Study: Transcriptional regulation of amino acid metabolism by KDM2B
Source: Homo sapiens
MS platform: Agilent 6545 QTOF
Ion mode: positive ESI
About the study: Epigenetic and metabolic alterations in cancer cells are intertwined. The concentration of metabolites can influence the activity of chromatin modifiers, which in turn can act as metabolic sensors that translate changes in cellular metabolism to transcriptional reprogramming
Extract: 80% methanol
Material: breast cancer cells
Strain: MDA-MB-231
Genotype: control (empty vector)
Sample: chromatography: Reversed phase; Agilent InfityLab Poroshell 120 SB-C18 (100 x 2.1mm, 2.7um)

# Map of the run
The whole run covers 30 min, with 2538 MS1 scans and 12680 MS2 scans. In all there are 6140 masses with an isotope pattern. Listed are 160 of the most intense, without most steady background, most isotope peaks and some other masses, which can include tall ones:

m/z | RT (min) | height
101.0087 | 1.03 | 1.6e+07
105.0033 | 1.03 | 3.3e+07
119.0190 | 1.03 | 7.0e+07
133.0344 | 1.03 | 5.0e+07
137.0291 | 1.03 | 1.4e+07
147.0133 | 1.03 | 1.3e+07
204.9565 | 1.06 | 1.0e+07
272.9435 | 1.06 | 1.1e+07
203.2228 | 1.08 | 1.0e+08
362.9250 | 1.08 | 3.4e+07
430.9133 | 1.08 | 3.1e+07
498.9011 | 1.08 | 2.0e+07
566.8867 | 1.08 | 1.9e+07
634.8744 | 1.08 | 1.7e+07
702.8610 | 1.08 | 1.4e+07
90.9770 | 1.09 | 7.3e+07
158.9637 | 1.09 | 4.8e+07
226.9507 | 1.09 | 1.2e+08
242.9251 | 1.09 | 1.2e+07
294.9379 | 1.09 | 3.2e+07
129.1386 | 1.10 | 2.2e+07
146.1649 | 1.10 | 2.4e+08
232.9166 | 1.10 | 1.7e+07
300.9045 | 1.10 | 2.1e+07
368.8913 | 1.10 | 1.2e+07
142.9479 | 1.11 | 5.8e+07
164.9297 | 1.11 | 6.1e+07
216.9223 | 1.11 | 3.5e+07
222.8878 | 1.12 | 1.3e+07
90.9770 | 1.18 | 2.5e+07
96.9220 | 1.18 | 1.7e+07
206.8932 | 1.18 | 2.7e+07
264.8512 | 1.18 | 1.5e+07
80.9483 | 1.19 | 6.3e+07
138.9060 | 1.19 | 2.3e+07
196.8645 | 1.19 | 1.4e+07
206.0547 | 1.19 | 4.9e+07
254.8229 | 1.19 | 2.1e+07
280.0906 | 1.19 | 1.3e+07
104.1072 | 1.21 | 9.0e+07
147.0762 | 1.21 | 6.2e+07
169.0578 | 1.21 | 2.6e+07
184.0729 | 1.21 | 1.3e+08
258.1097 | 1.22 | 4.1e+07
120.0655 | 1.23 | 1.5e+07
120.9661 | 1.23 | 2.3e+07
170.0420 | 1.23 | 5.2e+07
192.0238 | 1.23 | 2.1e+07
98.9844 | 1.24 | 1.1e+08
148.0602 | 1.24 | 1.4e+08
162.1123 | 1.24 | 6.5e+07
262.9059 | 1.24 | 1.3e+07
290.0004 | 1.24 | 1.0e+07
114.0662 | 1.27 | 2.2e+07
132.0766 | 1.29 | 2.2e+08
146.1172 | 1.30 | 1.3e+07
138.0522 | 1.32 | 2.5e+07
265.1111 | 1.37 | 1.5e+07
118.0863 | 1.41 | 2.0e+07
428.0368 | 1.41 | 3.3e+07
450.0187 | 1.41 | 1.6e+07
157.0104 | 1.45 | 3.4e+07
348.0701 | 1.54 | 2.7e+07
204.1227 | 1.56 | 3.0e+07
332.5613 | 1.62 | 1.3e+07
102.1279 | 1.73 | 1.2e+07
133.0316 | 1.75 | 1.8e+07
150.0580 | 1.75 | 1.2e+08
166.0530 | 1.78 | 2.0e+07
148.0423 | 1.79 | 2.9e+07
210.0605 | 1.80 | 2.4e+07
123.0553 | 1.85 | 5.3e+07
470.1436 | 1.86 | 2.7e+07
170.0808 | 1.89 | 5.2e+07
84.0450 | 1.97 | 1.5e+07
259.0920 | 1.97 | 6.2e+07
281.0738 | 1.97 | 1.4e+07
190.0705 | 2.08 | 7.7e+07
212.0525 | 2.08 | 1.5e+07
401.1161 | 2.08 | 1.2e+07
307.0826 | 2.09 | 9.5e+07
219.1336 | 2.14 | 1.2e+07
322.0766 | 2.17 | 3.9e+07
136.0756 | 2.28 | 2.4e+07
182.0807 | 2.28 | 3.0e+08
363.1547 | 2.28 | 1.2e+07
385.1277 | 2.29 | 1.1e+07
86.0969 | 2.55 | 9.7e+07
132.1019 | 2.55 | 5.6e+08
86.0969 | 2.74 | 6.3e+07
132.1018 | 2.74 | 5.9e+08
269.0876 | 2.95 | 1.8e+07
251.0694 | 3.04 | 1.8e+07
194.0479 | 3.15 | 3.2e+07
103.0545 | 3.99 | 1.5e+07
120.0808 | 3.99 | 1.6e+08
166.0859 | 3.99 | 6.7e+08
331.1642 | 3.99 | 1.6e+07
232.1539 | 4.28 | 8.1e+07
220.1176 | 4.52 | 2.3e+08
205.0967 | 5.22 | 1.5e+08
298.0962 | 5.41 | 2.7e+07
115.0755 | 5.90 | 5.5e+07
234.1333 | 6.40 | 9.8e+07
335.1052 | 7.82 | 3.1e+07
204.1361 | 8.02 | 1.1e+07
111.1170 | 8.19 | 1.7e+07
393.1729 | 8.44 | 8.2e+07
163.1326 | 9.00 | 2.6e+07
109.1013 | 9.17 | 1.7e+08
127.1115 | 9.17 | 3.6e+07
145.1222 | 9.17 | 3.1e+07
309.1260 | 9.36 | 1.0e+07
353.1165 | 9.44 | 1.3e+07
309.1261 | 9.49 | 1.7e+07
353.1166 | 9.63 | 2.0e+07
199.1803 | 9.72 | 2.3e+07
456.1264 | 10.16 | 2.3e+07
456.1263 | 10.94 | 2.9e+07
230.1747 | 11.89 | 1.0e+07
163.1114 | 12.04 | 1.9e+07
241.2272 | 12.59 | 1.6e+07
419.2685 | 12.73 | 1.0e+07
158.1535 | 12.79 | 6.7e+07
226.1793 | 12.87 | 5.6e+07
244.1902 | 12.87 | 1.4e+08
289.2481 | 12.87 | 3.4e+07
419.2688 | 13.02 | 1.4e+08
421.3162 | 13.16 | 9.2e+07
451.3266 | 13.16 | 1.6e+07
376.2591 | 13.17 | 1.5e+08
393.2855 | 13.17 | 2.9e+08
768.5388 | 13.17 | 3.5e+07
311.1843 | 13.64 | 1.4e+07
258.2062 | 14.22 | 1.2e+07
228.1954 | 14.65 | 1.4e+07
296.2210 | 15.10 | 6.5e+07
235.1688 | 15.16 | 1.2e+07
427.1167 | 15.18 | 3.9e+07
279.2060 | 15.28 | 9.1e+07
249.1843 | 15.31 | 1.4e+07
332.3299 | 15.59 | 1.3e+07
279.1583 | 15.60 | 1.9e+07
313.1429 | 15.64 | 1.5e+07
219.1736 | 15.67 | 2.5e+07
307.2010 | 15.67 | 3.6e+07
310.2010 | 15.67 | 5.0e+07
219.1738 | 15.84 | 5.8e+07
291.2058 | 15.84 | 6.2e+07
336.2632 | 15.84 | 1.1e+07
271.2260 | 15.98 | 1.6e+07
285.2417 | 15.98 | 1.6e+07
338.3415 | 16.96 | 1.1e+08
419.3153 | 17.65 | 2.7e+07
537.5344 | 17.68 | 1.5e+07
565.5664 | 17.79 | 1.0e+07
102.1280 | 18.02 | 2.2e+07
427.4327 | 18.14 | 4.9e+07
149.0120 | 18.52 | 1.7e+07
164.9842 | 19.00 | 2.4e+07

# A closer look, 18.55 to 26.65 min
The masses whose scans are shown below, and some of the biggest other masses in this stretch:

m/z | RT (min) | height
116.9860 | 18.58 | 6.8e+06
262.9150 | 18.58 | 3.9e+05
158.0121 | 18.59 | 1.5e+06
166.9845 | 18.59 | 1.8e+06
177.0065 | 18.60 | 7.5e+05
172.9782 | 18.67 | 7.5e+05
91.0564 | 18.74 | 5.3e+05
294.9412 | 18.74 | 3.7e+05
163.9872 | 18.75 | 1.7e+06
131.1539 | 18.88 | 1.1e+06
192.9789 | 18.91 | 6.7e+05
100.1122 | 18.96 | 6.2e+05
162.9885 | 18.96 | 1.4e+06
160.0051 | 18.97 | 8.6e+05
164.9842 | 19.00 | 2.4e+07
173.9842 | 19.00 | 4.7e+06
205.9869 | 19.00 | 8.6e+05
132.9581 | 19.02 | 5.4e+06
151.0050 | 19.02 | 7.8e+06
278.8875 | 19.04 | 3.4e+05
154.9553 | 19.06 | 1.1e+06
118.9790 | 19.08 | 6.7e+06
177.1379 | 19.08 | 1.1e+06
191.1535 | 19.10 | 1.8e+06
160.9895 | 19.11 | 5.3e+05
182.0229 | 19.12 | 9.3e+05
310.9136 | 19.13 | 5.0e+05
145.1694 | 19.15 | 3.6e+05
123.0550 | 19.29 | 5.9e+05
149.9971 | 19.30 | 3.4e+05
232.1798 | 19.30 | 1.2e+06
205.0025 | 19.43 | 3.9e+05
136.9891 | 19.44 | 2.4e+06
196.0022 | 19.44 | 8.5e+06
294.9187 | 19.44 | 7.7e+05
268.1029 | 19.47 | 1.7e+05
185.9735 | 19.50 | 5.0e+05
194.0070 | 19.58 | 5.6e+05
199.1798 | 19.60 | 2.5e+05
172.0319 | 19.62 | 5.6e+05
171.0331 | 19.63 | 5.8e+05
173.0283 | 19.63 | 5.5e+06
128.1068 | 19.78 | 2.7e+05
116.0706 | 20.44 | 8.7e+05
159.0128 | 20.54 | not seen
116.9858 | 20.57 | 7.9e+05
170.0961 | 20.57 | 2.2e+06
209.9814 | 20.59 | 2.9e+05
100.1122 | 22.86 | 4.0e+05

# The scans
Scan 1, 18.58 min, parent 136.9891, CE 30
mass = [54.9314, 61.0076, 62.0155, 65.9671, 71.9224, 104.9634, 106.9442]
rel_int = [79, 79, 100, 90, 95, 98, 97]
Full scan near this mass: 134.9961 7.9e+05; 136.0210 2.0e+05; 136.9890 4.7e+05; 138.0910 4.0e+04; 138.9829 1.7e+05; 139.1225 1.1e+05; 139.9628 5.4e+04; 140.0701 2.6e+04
Likely inorganic or metal-containing ion.

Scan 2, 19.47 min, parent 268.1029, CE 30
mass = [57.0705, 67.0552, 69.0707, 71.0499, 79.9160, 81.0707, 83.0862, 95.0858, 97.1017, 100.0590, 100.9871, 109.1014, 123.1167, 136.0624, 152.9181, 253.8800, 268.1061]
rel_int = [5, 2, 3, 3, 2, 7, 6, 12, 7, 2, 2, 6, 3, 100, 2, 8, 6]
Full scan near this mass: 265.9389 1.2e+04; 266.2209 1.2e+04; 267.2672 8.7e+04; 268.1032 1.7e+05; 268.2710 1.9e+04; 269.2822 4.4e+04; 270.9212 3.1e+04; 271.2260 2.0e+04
Tentatively Adenosine, Nc1ncnc2c1ncn2C1OC(CO)C(O)C1O (C10H13N5O4, [M+H]+). Likely class: Purine nucleosides.
Annotated peaks:
- 268.1061 C10H14N5O4+ precursor
- 136.0624 C5H6N5+
- 97.1017 C7H13+
- 95.0858 C7H11+
- 83.0862 C6H11+
- 81.0707 C6H9+
- 57.0705 C4H9+
Ranked candidates for C10H13N5O4 [M+H]+:
- Adenosine, Nc1ncnc2c1ncn2C1OC(CO)C(O)C1O (0.54)
- other (0.46)

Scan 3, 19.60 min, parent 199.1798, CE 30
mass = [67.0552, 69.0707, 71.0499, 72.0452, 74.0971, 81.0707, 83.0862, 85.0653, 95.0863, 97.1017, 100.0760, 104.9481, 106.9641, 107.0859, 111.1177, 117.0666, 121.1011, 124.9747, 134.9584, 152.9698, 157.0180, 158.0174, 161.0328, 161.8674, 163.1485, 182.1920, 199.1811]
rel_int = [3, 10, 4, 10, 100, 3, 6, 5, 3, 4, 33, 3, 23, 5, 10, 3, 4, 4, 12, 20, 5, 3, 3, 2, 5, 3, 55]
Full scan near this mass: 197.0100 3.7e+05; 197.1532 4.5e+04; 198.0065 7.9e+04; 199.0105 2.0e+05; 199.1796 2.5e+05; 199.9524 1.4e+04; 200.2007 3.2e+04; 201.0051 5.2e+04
Ion C11H23N2O+, likely [M+H]+ of C11H22N2O; structure open. Likely class: Organic carbonic acids and derivatives.
Annotated peaks:
- 199.1811 C11H23N2O+ precursor
- 121.1011 C9H13+
- 111.1177 C8H15+ (C3H8N2O lost)
- 107.0859 C8H11+
- 100.0760 C5H10NO+ (C6H13N lost)
- 97.1017 C7H13+
- 85.0653 C5H9O+
- 83.0862 C6H11+
- 74.0971 C4H12N+
- 72.0452 C3H6NO+
- 69.0707 C5H9+
Ranked candidates for C11H22N2O [M+H]+:
- 3-cyclohexyl-1,1-diethylurea, CCN(CC)C(=O)NC1CCCCC1 (0.20)
- other (0.80)

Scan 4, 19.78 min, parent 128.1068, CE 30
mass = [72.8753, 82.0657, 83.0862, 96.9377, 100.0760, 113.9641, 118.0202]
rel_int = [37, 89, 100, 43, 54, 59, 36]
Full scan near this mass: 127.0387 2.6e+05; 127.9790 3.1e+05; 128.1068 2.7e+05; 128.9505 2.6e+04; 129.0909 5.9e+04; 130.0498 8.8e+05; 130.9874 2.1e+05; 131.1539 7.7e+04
Composition C7H14NO+; not identified further.
Annotated peaks:
- 100.0760 C5H10NO+ (C2H4 lost)
- 83.0862 C6H11+ (CH3NO lost)
- 82.0657 C5H8N+ (C2H6O lost)
Ranked candidates for C7H13NO [M+H]+:
- N-Cyclohexylformamide, O=CNC1CCCCC1 (0.31)
- other (0.69)

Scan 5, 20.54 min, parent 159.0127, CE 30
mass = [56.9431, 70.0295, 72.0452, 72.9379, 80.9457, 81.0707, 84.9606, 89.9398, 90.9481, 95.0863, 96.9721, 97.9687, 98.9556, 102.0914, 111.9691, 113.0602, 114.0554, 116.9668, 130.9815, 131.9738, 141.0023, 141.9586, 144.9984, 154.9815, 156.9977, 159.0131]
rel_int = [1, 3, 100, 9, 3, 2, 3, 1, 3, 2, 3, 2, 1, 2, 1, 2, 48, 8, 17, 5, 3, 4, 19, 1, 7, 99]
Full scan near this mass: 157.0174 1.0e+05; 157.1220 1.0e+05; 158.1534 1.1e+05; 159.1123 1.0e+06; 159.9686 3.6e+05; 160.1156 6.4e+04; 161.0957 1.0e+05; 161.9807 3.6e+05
Likely inorganic or metal-containing ion. This scan alone may not settle the call.

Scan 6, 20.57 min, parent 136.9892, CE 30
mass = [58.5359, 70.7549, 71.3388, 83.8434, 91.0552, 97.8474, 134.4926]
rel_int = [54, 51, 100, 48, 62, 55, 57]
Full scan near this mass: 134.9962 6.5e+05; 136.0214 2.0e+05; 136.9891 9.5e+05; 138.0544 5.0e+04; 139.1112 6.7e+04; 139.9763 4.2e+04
Likely inorganic or metal-containing ion. This scan alone may not settle the call.

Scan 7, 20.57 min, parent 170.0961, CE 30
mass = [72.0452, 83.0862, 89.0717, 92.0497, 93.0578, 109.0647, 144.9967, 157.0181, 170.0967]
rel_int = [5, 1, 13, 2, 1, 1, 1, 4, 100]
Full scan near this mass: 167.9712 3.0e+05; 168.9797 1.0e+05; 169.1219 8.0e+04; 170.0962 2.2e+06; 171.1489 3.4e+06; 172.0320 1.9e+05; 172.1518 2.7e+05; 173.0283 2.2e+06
Composition C12H12N+; not identified further.

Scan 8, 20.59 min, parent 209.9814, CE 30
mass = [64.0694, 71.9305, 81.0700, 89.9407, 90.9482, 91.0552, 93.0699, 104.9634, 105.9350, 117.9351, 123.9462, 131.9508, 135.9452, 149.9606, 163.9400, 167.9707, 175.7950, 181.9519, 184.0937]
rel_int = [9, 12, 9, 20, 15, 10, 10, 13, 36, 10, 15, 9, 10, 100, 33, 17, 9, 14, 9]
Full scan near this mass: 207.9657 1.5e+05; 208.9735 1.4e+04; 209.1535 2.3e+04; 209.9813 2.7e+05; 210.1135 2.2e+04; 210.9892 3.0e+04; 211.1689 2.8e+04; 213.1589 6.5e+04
Likely inorganic or metal-containing ion.

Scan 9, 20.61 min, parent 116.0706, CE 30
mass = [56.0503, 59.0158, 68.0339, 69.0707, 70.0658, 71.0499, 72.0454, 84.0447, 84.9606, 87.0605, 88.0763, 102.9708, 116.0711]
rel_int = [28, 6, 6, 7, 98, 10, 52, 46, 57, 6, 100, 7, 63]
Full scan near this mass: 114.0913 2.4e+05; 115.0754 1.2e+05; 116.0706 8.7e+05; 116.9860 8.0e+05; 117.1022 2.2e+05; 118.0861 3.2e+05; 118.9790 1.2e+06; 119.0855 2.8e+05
Ion C5H10NO2+, likely [M+H]+ of C5H9NO2; structure open.
Annotated peaks:
- 116.0711 C5H10NO2+ precursor
- 88.0763 C4H10NO+ (CO lost)
- 84.0447 C4H6NO+ (CH4O lost)
- 72.0454 C3H6NO+ (C2H4O lost)
- 71.0499 C4H7O+ (CH3NO lost)
- 70.0658 C4H8N+ (CH2O2 lost)
- 56.0503 C3H6N+ (C2H4O2 lost)

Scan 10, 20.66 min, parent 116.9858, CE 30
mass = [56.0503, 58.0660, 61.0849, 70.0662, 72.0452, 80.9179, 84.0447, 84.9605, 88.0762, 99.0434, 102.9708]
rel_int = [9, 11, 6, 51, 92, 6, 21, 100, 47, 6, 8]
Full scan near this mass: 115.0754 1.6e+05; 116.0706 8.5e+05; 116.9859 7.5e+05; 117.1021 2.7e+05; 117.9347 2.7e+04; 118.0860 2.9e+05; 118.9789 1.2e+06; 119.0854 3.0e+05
Neutral losses: CH4O to 84.9605. No formula scored well. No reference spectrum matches.

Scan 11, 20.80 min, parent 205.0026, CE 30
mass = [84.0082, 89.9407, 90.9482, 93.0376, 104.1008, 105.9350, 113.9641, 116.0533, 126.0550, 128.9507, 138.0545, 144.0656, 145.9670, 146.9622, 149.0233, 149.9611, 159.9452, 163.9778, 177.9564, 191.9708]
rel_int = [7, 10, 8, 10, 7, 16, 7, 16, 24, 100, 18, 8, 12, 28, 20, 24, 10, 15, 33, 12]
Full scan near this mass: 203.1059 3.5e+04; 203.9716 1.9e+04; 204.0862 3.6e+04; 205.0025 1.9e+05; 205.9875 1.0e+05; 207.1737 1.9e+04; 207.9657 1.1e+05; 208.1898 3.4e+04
Likely inorganic or metal-containing ion.

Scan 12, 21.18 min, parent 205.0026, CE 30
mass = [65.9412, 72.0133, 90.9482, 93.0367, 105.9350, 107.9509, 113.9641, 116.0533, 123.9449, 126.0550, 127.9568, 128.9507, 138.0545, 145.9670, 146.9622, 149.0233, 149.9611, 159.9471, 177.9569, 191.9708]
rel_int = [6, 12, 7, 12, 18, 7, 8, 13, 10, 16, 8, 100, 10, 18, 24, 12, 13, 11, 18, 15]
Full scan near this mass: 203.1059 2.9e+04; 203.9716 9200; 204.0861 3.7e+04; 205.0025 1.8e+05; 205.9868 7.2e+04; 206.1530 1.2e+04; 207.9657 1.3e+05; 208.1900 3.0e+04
Likely inorganic or metal-containing ion.

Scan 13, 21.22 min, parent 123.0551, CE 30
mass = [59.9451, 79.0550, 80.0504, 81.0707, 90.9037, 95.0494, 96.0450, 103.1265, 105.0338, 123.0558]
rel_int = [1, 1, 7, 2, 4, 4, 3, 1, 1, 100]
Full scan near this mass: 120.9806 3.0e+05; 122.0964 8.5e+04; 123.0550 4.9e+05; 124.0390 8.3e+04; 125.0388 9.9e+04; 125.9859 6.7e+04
Tentatively Nicotinamide, NC(=O)c1cccnc1 (C6H6N2O, [M+H]+).

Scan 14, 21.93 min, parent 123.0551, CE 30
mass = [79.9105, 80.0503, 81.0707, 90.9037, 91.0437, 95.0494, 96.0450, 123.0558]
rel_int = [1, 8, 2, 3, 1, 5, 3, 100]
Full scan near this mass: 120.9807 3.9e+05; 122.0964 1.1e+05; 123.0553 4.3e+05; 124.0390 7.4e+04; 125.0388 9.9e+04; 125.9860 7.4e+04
Tentatively Nicotinamide, NC(=O)c1cccnc1 (C6H6N2O, [M+H]+).

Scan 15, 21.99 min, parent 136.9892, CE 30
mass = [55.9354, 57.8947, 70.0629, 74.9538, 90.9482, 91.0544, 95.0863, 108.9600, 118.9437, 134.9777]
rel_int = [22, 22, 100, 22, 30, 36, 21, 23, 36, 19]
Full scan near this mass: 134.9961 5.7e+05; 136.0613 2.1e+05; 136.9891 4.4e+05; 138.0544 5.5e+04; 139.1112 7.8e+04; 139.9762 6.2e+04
Likely inorganic or metal-containing ion. This scan alone may not settle the call.

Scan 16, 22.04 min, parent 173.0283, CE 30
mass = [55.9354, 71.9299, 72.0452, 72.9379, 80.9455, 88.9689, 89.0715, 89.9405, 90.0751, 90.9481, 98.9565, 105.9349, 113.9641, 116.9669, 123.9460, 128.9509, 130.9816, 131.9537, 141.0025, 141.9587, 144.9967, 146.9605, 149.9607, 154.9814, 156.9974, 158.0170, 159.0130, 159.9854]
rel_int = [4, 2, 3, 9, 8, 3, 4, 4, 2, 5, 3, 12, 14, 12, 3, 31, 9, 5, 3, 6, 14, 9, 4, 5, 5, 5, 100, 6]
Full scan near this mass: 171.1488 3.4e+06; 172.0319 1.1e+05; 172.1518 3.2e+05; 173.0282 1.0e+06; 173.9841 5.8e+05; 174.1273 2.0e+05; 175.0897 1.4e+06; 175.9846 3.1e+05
Likely inorganic or metal-containing ion.

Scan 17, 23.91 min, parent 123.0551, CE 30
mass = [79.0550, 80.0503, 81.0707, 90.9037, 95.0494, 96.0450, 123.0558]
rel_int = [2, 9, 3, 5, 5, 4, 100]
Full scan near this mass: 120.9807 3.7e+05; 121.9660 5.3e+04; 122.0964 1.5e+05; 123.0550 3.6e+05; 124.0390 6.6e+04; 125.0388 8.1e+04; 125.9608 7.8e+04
Tentatively Nicotinamide, NC(=O)c1cccnc1 (C6H6N2O, [M+H]+).

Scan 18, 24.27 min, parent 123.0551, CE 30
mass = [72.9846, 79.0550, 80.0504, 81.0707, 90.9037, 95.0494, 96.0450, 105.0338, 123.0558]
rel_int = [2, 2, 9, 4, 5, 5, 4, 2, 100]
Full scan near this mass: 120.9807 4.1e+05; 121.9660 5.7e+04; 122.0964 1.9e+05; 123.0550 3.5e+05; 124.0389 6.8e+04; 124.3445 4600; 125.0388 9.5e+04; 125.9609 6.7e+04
Tentatively Nicotinamide, NC(=O)c1cccnc1 (C6H6N2O, [M+H]+).

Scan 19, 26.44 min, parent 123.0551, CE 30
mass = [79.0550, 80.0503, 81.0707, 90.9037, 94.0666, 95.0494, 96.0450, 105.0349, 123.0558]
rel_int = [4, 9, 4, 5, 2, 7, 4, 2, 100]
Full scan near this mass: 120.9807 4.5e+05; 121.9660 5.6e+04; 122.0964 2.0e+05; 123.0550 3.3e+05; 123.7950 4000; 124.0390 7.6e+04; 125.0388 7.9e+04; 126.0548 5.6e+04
Tentatively Nicotinamide, NC(=O)c1cccnc1 (C6H6N2O, [M+H]+).

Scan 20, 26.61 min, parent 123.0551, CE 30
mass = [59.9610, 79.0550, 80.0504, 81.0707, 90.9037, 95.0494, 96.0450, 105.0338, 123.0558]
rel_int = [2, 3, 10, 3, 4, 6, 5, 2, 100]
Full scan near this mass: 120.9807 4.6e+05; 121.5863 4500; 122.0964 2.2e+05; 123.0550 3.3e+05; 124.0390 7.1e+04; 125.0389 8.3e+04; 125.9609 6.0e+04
Tentatively Nicotinamide, NC(=O)c1cccnc1 (C6H6N2O, [M+H]+).

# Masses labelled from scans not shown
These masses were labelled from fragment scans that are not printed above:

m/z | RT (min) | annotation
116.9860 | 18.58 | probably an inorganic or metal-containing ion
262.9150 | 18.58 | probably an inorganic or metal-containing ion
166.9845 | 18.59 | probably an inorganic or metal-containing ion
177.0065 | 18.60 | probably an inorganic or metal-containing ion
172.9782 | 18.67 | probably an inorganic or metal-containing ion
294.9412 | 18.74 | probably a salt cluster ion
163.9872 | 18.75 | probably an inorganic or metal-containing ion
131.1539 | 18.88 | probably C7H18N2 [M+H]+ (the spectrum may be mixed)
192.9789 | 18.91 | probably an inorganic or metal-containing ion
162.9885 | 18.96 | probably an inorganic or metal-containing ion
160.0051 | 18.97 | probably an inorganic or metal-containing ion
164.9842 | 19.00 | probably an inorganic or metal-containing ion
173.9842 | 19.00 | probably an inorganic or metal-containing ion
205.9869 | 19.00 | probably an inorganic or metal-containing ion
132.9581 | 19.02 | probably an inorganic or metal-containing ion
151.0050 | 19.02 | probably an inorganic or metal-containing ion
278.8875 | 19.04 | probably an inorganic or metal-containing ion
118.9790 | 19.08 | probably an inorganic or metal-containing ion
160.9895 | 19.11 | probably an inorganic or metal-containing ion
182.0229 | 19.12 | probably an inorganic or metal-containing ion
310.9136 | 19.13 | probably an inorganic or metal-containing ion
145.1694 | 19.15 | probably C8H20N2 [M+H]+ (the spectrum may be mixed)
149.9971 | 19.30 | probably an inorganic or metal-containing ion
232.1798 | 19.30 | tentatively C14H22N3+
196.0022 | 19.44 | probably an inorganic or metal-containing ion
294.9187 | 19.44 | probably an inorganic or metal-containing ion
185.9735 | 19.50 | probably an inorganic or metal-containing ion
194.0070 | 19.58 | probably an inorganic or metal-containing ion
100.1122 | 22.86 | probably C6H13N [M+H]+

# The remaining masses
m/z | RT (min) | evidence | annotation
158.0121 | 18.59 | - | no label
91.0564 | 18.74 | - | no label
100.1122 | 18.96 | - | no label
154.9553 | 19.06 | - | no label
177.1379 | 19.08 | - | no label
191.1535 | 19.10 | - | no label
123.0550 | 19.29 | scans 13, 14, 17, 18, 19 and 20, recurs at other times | tentatively Nicotinamide, C6H6N2O [M+H]+ (perhaps background, or a peak's tail)
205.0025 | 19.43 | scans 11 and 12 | probably an inorganic or metal-containing ion
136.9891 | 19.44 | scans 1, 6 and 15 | probably an inorganic or metal-containing ion
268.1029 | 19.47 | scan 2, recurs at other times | tentatively Adenosine, C10H13N5O4 [M+H]+ (perhaps background, or a peak's tail)
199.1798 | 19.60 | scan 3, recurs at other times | probably C11H22N2O [M+H]+ (perhaps background, or a peak's tail)
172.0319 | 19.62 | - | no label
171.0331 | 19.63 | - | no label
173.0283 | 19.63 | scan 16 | probably an inorganic or metal-containing ion
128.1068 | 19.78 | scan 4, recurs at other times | C7H14NO+ (perhaps background, or a peak's tail)
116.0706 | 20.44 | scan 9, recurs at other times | probably C5H9NO2 [M+H]+ (perhaps background, or a peak's tail)
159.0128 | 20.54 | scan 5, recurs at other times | probably an inorganic or metal-containing ion (not in the survey scan, so doubtful) (perhaps background, or a peak's tail)
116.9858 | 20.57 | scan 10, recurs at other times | no label (perhaps background, or a peak's tail)
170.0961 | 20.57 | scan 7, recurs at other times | probably C12H12N+ (perhaps background, or a peak's tail)
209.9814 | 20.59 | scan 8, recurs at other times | probably an inorganic or metal-containing ion (perhaps background, or a peak's tail)